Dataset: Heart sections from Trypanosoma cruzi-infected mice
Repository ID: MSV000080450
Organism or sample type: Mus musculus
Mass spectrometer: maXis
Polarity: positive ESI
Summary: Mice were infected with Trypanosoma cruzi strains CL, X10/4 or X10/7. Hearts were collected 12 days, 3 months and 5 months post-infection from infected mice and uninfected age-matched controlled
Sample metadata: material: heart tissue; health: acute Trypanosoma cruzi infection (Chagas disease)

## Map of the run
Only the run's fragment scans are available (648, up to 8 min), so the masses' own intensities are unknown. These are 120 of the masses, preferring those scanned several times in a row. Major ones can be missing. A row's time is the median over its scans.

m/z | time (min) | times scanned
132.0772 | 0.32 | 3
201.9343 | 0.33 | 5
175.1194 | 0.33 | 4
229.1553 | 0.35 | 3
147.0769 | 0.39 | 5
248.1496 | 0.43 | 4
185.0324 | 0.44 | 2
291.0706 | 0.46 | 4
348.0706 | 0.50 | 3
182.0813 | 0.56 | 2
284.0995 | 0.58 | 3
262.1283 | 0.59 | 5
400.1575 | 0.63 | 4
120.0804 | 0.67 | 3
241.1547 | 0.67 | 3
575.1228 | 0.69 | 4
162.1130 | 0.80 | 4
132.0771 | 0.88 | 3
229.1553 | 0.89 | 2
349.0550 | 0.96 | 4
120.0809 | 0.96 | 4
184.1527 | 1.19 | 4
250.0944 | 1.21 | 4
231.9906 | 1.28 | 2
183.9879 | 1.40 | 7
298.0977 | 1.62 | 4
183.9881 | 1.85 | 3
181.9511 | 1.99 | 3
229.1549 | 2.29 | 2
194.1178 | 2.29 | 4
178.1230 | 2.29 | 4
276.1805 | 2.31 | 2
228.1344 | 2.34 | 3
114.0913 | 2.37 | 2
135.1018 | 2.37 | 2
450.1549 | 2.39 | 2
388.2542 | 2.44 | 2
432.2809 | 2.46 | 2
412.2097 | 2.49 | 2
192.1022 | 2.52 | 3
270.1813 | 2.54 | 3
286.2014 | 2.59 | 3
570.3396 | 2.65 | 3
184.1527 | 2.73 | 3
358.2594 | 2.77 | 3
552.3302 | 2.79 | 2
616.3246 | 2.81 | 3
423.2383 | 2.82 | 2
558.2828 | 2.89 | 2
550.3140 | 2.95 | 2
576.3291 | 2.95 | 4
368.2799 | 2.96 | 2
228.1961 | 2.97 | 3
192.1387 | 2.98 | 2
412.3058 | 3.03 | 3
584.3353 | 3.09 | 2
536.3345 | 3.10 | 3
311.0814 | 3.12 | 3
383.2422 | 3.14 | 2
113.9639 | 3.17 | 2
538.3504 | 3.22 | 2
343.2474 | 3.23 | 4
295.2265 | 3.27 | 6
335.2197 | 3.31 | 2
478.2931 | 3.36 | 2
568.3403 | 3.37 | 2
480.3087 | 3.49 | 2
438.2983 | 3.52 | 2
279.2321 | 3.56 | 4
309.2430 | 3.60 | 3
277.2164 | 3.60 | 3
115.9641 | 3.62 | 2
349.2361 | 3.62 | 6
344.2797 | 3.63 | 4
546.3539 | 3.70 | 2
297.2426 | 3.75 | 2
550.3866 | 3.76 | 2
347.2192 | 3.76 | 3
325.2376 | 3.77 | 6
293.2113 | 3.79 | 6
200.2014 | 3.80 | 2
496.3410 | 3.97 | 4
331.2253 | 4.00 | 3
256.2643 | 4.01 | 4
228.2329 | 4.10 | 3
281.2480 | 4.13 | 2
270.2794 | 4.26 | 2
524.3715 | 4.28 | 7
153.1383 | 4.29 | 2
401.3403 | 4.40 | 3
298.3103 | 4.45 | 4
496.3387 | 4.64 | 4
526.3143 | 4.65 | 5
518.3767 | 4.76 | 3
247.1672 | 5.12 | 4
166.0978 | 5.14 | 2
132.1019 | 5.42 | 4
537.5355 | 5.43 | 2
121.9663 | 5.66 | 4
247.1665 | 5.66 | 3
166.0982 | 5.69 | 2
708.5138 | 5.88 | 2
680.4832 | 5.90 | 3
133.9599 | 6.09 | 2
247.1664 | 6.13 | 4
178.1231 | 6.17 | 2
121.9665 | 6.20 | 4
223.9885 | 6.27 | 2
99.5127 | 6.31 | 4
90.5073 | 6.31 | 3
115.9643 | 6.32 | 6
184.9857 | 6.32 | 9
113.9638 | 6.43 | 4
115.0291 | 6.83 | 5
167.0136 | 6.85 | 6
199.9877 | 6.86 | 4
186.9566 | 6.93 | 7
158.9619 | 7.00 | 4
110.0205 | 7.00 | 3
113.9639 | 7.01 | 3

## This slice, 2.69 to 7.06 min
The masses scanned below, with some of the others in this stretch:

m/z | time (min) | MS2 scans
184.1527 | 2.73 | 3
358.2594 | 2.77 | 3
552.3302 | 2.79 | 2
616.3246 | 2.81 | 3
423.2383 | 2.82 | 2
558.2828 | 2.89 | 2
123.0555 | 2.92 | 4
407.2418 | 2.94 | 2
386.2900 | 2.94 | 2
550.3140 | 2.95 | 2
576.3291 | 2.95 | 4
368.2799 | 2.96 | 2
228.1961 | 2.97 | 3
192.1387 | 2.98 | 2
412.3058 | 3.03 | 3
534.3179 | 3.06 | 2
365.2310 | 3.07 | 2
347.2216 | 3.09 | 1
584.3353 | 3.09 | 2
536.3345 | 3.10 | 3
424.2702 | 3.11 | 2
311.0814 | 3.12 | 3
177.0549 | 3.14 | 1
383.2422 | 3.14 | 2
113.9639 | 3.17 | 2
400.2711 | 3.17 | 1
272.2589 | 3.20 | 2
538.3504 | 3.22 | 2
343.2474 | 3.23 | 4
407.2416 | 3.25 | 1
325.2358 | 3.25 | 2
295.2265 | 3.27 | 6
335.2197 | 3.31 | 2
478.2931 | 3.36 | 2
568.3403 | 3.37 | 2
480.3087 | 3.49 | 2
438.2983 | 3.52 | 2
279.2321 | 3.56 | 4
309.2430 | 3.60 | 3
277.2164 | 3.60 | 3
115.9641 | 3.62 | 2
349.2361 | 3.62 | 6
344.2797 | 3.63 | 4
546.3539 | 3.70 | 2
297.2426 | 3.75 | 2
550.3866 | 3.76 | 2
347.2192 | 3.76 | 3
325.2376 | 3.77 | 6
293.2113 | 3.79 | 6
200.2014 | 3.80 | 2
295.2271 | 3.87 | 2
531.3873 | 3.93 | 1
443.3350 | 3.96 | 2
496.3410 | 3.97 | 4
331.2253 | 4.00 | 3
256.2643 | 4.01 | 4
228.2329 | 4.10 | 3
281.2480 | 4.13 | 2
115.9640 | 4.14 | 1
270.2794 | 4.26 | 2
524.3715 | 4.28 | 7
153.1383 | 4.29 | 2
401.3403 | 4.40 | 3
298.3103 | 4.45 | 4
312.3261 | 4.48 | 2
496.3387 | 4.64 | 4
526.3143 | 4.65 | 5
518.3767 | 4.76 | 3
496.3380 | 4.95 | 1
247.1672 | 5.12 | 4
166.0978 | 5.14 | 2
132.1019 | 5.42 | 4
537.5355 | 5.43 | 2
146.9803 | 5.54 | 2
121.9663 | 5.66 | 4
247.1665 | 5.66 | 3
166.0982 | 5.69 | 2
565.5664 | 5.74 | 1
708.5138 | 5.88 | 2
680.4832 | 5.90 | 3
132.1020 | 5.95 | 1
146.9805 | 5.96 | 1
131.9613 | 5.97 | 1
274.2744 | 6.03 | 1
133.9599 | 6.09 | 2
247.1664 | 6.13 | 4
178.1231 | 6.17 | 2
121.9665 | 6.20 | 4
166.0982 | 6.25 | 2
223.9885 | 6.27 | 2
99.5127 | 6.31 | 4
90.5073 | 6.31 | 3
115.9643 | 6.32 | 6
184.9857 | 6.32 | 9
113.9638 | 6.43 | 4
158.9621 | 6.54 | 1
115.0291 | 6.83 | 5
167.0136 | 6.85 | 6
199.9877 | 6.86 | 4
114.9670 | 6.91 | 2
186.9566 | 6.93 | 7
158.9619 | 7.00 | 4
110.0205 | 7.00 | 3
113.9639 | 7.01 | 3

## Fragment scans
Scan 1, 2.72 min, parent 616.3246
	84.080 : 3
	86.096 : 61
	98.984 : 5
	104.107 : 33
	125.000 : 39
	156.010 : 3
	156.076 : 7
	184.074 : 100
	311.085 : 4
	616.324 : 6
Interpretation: Assigned product ions: 184.074 C5H15NO4P+, 125.000 C2H6O4P+, 104.107 C5H14NO+, 86.096 C5H12N+. A weak lead: LPC 22:6;O3, C30H50NO10P, [M+H]+.

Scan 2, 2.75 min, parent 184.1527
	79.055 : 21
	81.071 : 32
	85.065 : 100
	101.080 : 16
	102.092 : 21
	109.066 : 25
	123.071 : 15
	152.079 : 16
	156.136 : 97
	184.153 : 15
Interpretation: Reads as inorganic or metal-containing ion. A better scan would help confirm this.

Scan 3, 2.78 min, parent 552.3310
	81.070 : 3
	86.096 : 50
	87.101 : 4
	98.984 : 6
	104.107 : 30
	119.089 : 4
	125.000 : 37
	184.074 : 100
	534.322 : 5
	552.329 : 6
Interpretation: Peaks explained: 184.074 C5H15NO4P+, 125.000 C2H6O4P+, 86.096 C5H12N+. A weak lead: PC 18:1;O, C26H50NO9P, [M+H]+.

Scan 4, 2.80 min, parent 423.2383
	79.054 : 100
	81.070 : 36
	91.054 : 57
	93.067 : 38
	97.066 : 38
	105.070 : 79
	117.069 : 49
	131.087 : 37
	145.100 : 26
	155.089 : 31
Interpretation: Best ion formula, uncertain: C23H35O7+.

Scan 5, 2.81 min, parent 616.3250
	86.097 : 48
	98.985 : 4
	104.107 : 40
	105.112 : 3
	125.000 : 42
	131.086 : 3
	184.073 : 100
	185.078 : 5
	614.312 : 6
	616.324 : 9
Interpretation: A weak lead: LPC 22:6;O3, C30H50NO10P, [M+H]+.

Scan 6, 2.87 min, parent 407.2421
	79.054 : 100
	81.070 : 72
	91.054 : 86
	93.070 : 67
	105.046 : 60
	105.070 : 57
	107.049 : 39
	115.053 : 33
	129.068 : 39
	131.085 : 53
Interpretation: C23H35O6+; most likely C23H34O6 as [M+H]+. No structure assigned.

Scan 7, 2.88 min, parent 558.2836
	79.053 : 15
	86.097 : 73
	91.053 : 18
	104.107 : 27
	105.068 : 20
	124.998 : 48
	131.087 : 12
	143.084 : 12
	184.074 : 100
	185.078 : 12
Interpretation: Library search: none. Formula: undetermined. Fragments with one fitting formula: 104.107 C5H14NO+, 86.097 C5H12N+. Possible markers: 104.107 (choline).

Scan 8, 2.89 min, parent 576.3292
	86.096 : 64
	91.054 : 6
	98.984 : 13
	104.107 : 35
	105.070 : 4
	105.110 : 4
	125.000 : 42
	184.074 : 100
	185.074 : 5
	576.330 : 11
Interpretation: C28H51NO9P+; most likely C28H50NO9P as [M+H]+. No structure assigned.

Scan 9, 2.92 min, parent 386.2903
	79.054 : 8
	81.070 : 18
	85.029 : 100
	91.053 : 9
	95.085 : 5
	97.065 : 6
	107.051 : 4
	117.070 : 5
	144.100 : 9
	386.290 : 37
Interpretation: Best ion formula, uncertain: C21H40NO5+. A better scan would help confirm this.

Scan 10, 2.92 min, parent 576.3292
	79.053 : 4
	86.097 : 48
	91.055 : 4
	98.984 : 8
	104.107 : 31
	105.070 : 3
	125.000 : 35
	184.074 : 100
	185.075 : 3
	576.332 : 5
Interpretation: C28H51NO9P+; most likely C28H50NO9P as [M+H]+. No structure assigned.

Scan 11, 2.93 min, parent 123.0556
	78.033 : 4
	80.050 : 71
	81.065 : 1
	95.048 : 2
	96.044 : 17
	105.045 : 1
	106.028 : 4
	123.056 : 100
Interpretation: Likely Nicotinamide, NC(=O)c1cccnc1 (C6H6N2O, [M+H]+).
Structure candidates for C6H6N2O [M+H]+, most likely first:
- Nicotinamide, NC(=O)c1cccnc1 0.89
- not listed 0.11

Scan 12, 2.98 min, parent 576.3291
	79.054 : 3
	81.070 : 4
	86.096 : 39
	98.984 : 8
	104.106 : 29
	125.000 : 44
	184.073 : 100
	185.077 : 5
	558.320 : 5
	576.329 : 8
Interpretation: C28H51NO9P+; most likely C28H50NO9P as [M+H]+. No structure assigned.

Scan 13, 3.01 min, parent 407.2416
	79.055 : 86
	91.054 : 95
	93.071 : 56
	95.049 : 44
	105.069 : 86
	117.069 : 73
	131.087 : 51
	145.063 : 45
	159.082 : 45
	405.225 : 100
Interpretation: C23H35O6+; most likely C23H34O6 as [M+H]+. No structure assigned.

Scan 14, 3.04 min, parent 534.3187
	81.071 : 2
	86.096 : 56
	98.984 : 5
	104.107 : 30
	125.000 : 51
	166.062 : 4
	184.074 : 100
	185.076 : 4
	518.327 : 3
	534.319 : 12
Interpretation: Probably PC 18:2, C26H48NO8P, as [M+H]+.

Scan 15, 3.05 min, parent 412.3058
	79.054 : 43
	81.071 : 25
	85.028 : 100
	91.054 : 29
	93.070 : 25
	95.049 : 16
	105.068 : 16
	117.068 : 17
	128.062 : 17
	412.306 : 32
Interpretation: Peaks explained: 117.068 C9H9+, 93.070 C7H9+, 91.054 C7H7+, 85.028 C4H5O2+, 81.071 C6H9+, 79.054 C6H7+. Best ion formula, uncertain: C23H42NO5+.

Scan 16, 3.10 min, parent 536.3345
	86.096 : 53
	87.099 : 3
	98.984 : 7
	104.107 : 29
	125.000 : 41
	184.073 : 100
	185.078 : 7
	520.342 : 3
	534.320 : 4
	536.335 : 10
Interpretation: C26H51NO8P+; most likely C26H50NO8P as [M+H]+. No structure assigned.

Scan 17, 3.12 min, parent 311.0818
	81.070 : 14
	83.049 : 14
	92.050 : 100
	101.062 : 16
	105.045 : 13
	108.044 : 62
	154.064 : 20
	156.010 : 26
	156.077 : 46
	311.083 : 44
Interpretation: Likely Sulfadimethoxine, COc1cc(NS(=O)(=O)c2ccc(N)cc2)nc(OC)n1 (C12H14N4O4S, [M+H]+). Class: Benzene and substituted derivatives.
Structure candidates for C12H14N4O4S [M+H]+, most likely first:
- Sulfadimethoxine, COc1cc(NS(=O)(=O)c2ccc(N)cc2)nc(OC)n1 0.82
- sulphamoprine, COc1cc(OC)nc(NS(=O)(=O)c2ccc(N)cc2)n1 0.09
- not listed 0.09

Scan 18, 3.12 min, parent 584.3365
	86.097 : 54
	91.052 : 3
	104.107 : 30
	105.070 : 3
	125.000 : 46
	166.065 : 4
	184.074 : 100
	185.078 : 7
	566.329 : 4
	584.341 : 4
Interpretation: Fragment formulas: 566.329 C30H49NO7P+, 125.000 C2H6O4P+, 104.107 C5H14NO+, 86.097 C5H12N+. A weak lead: LPC 22:6;O, C30H50NO8P, [M+H]+.

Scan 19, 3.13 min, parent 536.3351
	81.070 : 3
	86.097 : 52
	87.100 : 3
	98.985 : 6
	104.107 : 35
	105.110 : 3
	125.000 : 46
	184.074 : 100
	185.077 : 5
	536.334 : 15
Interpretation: C26H51NO8P+; most likely C26H50NO8P as [M+H]+. No structure assigned.

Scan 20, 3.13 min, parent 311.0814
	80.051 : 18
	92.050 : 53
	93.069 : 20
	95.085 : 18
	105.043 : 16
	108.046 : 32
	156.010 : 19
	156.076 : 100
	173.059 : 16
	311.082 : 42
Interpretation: Likely Sulfadimethoxine, COc1cc(NS(=O)(=O)c2ccc(N)cc2)nc(OC)n1 (C12H14N4O4S, [M+H]+).
Structure candidates for C12H14N4O4S [M+H]+, most likely first:
- Sulfadimethoxine, COc1cc(NS(=O)(=O)c2ccc(N)cc2)nc(OC)n1 0.81
- sulphamoprine, COc1cc(OC)nc(NS(=O)(=O)c2ccc(N)cc2)n1 0.09
- not listed 0.10

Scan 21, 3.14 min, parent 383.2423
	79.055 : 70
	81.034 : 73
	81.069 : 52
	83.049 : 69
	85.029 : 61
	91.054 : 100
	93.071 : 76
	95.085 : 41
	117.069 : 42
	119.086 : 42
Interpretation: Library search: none. Formula: undetermined. Fragments with one fitting formula: 119.086 C9H11+, 93.071 C7H9+, 91.054 C7H7+, 85.029 C4H5O2+, 79.055 C6H7+. Possible markers: 91.054 (benzyl or tropylium).

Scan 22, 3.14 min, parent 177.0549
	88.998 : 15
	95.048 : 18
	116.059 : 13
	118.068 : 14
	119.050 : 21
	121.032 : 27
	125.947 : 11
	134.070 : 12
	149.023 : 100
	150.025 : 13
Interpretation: C10H9O3+; most likely C10H8O3 as [M+H]+. No structure assigned.

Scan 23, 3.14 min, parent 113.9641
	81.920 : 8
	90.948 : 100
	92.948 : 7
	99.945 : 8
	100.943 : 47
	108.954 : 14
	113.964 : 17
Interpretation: Probably not a sample metabolite as such: iron adduct ion, FeC2H4NO+.

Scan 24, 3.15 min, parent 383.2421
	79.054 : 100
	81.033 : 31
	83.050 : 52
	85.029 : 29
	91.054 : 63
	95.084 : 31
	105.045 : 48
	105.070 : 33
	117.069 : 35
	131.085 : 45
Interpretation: Composition C21H35O6+; not identified further. Another ion of the same compound would help confirm this.

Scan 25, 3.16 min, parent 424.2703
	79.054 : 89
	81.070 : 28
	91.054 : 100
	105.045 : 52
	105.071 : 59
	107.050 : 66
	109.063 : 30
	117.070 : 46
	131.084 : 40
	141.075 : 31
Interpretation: Best ion formula, uncertain: C23H38NO6+.

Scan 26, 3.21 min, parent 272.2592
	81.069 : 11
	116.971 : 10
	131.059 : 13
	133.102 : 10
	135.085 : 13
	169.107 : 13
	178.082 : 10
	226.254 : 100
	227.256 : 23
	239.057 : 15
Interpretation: Assigned ions: 226.254 C15H32N+, 81.069 C6H9+. Best ion formula, uncertain: C16H34NO2+.

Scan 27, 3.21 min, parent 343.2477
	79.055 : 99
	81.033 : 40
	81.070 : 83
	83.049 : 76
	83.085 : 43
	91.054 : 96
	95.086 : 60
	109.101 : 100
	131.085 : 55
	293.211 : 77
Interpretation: C19H35O5+; most likely C19H34O5 as [M+H]+. No structure assigned.

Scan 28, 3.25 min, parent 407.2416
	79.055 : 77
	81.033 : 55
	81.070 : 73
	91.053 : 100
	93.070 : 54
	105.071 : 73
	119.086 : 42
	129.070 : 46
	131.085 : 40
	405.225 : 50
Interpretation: C23H35O6+; most likely C23H34O6 as [M+H]+. No structure assigned.

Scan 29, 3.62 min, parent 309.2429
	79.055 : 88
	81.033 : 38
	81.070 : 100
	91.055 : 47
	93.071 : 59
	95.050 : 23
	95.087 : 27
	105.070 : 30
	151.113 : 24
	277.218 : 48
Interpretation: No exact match. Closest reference: FA 18:3;O ([M+H]+ 295.2268), shifted by +14.0157 (+CH2). Ion C19H33O3+, neutral C19H32O3. The formula is firmer than the structure.

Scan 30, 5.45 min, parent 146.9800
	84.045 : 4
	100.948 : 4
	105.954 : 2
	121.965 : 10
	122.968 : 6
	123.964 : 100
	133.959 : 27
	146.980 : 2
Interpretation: Reads as inorganic or metal-containing ion.

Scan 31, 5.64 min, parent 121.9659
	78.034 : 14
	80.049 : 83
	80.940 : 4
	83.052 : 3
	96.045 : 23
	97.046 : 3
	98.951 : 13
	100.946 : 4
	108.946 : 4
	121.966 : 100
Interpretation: Reads as inorganic or metal-containing ion. A better scan would help confirm this.

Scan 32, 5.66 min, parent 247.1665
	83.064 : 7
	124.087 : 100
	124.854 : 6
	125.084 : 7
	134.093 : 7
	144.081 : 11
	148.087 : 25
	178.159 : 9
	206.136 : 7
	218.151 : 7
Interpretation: Composition C12H19N6+; not identified further. A better scan would help confirm this.

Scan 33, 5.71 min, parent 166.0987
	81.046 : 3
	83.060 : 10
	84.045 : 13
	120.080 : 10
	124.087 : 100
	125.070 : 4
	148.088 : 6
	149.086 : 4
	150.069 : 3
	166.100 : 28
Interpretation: Fragments: 124.087 C6H10N3+, 84.045 C4H6NO+. C8H12N3O+; most likely C8H11N3O as [M+H]+. No structure assigned.

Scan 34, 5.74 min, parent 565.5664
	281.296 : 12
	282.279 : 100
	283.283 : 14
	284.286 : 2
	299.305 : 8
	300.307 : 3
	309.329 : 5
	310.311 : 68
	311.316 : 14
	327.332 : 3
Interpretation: [M+H]+ of C36H72N2O2; probably N-[2-(hexadecanoylamino)ethyl]octadecanamide, CCCCCCCCCCCCCCCCCC(=O)NCCNC(=O)CCCCCCCCCCCCCCC or a near isomer.

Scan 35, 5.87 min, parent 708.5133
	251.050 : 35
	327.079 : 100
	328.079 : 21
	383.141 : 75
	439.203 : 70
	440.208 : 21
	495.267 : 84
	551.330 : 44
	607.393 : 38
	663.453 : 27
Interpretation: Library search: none. Formula: undetermined. Mass differences fit C2H7N to 663.453.

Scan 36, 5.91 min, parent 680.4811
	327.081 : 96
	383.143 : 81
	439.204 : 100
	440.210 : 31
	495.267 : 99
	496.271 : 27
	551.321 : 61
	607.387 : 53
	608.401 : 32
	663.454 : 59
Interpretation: Fragments: 663.454 C42H64O4P+, 495.267 C30H40O4P+, 439.204 C26H32O4P+, 383.143 C22H24O4P+. [M+NH4]+ of C42H63O4P; best candidate, uncertain: Tris(2,4-di-tert-butylphenyl)phosphate, CC(C)(C)c1ccc(OP(=O)(Oc2ccc(C(C)(C)C)cc2C(C)(C)C)Oc2ccc(C(C)(C)C)cc2C(C)(C)C)c(C(C)(C)C)c1.
Structure candidates for C42H63O4P [M+NH4]+, most likely first:
- Tris(2,4-di-tert-butylphenyl)phosphate, CC(C)(C)c1ccc(OP(=O)(Oc2ccc(C(C)(C)C)cc2C(C)(C)C)Oc2ccc(C(C)(C)C)cc2C(C)(C)C)c(C(C)(C)C)c1 0.62
- not listed 0.38

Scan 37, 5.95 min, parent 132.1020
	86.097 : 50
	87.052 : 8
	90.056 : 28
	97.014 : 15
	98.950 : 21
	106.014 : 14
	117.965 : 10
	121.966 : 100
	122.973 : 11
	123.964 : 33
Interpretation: Composition C6H14NO2+; not identified further. A better scan would help confirm this. Much of the strong signal is not assigned to this ion.

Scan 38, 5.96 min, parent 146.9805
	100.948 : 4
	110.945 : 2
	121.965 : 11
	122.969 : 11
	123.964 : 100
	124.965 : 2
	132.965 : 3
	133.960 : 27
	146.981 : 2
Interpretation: Reads as inorganic or metal-containing ion.

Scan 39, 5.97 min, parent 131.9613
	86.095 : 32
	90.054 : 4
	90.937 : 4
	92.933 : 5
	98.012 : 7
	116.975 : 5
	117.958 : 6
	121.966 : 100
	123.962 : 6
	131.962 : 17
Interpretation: Reads as inorganic or metal-containing ion. A better scan would help confirm this.

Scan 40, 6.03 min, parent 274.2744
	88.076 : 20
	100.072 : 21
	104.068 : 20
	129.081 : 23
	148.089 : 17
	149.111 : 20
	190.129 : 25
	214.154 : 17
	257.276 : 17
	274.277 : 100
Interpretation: Best ion formula, uncertain: C16H36NO2+. Much of the strong signal is not assigned to this ion.

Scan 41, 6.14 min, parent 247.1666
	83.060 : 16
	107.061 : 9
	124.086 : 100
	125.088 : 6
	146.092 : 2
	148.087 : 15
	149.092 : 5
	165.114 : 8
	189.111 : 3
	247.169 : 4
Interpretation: Assigned ions: 165.114 C8H13N4+, 148.087 C8H10N3+, 124.086 C6H10N3+, 107.061 C6H7N2+, 83.060 C4H7N2+. Best ion formula, uncertain: C12H19N6+.

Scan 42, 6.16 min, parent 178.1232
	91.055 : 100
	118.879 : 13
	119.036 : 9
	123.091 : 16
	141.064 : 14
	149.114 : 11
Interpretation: Best ion formula, uncertain: C11H16NO+.

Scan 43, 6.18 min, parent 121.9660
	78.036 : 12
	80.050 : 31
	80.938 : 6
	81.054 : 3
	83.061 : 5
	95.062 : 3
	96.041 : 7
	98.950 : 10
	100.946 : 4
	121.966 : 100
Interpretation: Reads as inorganic or metal-containing ion. A better scan would help confirm this.

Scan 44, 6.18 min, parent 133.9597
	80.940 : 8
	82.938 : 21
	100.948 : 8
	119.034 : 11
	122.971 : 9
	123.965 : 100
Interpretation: Reads as inorganic or metal-containing ion. A better scan would help confirm this.

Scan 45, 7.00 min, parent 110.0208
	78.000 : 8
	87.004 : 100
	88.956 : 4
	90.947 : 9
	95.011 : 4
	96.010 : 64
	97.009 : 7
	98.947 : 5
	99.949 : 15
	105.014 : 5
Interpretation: Reads as inorganic or metal-containing ion. A better scan would help confirm this.

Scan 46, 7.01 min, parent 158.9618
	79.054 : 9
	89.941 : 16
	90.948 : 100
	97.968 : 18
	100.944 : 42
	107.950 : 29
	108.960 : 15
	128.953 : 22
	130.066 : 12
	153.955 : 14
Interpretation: Reads as salt cluster ion.

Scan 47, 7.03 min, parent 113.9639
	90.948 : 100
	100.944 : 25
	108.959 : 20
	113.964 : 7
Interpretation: Reads as inorganic or metal-containing ion.

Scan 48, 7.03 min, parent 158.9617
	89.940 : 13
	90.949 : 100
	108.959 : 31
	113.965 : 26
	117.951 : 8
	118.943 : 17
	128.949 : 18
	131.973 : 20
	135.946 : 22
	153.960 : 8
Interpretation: Reads as salt cluster ion.

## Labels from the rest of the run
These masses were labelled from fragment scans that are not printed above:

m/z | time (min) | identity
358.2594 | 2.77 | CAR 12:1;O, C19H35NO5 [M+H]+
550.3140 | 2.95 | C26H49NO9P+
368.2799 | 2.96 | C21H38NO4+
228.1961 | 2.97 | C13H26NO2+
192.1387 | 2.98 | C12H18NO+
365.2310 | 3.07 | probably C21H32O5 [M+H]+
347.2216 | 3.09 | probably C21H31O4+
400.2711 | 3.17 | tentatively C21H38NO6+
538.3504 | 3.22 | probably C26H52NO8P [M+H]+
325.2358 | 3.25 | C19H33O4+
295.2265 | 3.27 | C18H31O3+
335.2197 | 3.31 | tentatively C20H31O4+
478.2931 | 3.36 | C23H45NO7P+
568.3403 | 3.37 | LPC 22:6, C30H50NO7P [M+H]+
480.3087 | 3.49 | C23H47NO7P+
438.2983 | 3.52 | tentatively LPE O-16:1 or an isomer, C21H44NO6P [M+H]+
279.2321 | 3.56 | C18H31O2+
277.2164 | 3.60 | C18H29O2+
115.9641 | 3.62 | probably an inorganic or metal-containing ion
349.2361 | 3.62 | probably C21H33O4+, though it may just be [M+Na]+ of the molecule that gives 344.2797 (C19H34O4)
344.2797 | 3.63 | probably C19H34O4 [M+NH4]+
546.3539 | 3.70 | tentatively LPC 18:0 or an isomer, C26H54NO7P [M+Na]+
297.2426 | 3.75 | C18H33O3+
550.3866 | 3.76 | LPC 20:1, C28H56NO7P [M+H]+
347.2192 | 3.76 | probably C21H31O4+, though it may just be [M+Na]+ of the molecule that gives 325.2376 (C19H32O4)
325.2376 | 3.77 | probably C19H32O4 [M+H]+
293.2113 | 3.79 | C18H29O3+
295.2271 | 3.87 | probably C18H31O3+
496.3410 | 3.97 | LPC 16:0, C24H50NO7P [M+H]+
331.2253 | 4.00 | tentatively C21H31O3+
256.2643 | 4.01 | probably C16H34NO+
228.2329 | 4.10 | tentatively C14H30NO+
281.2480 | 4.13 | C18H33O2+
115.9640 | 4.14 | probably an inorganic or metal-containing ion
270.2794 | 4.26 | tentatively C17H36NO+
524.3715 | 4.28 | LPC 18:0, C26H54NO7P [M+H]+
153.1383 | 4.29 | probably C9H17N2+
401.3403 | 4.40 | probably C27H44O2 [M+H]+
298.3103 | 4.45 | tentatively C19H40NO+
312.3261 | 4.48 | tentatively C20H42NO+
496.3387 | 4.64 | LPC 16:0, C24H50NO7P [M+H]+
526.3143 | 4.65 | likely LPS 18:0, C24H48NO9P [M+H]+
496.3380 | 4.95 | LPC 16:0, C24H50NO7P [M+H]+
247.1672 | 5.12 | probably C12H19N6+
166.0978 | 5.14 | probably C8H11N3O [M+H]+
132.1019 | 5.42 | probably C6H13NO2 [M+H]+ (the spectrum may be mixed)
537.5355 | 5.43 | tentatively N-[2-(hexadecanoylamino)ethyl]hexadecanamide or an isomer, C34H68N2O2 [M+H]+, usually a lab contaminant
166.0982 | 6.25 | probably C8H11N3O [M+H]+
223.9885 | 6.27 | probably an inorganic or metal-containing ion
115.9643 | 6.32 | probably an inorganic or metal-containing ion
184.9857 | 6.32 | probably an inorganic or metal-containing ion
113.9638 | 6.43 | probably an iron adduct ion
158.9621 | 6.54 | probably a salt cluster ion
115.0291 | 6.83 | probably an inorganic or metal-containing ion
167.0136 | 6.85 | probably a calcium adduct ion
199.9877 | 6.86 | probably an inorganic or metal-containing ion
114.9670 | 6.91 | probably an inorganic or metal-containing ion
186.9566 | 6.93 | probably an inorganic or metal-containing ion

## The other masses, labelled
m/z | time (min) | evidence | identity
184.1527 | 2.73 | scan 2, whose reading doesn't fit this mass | unassigned
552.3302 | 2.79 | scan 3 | tentatively PC 18:1;O, C26H50NO9P [M+H]+
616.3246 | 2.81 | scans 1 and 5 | tentatively LPC 22:6;O3, C30H50NO10P [M+H]+
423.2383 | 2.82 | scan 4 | tentatively C23H35O7+
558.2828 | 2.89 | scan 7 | unassigned
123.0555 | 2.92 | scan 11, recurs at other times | likely Nicotinamide, C6H6N2O [M+H]+ (perhaps background, or a peak's tail)
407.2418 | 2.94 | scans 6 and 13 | probably C23H34O6 [M+H]+
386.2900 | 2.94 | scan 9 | tentatively C21H40NO5+
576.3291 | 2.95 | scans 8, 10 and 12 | probably C28H50NO9P [M+H]+
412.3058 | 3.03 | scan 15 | tentatively C23H42NO5+
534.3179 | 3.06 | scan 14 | likely PC 18:2, C26H48NO8P [M+H]+
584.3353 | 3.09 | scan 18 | tentatively LPC 22:6;O, C30H50NO8P [M+H]+
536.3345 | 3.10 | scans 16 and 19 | probably C26H50NO8P [M+H]+
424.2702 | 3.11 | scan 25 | tentatively C23H38NO6+
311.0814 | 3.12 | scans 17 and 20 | likely Sulfadimethoxine, C12H14N4O4S [M+H]+, often an added standard
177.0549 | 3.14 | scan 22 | probably C10H8O3 [M+H]+
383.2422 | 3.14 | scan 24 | probably C21H35O6+
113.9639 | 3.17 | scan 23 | probably an iron adduct ion
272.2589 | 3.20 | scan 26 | tentatively C16H34NO2+
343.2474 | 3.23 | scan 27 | probably C19H34O5 [M+H]+
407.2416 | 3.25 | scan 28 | probably C23H34O6 [M+H]+
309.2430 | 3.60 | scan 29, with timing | probably [M+H-H2O]+ of the molecule that gives 344.2797 (C19H34O4)
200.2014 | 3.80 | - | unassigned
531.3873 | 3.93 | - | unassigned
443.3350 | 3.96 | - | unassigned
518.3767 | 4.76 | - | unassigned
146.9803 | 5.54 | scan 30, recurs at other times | probably an inorganic or metal-containing ion (perhaps background, or a peak's tail)
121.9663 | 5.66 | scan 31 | probably an inorganic or metal-containing ion
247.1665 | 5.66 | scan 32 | probably C12H19N6+
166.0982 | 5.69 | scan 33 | probably C8H11N3O [M+H]+
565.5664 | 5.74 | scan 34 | likely N-[2-(hexadecanoylamino)ethyl]octadecanamide or an isomer, C36H72N2O2 [M+H]+, usually a lab contaminant
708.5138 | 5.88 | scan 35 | unassigned
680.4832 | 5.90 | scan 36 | tentatively Tris(2,4-di-tert-butylphenyl)phosphate, C42H63O4P [M+NH4]+, usually a lab contaminant
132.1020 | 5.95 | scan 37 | probably C6H14NO2+ (the spectrum may be mixed)
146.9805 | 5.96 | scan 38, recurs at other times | probably an inorganic or metal-containing ion (perhaps background, or a peak's tail)
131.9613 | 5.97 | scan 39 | probably an inorganic or metal-containing ion
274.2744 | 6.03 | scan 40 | tentatively C16H36NO2+ (the spectrum may be mixed)
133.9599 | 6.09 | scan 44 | probably an inorganic or metal-containing ion
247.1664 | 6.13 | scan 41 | tentatively C12H19N6+
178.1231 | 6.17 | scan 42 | tentatively C11H16NO+
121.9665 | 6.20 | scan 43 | probably an inorganic or metal-containing ion
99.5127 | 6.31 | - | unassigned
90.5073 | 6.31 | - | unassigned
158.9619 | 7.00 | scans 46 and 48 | probably a salt cluster ion
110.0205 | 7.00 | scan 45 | probably an inorganic or metal-containing ion
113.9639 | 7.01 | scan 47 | probably an inorganic or metal-containing ion

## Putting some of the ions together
- At 3.63 min, 2 masses probably come from one molecule, C19H34O4: 344.2797 [M+NH4]+ and 309.2430 [M+H-H2O]+.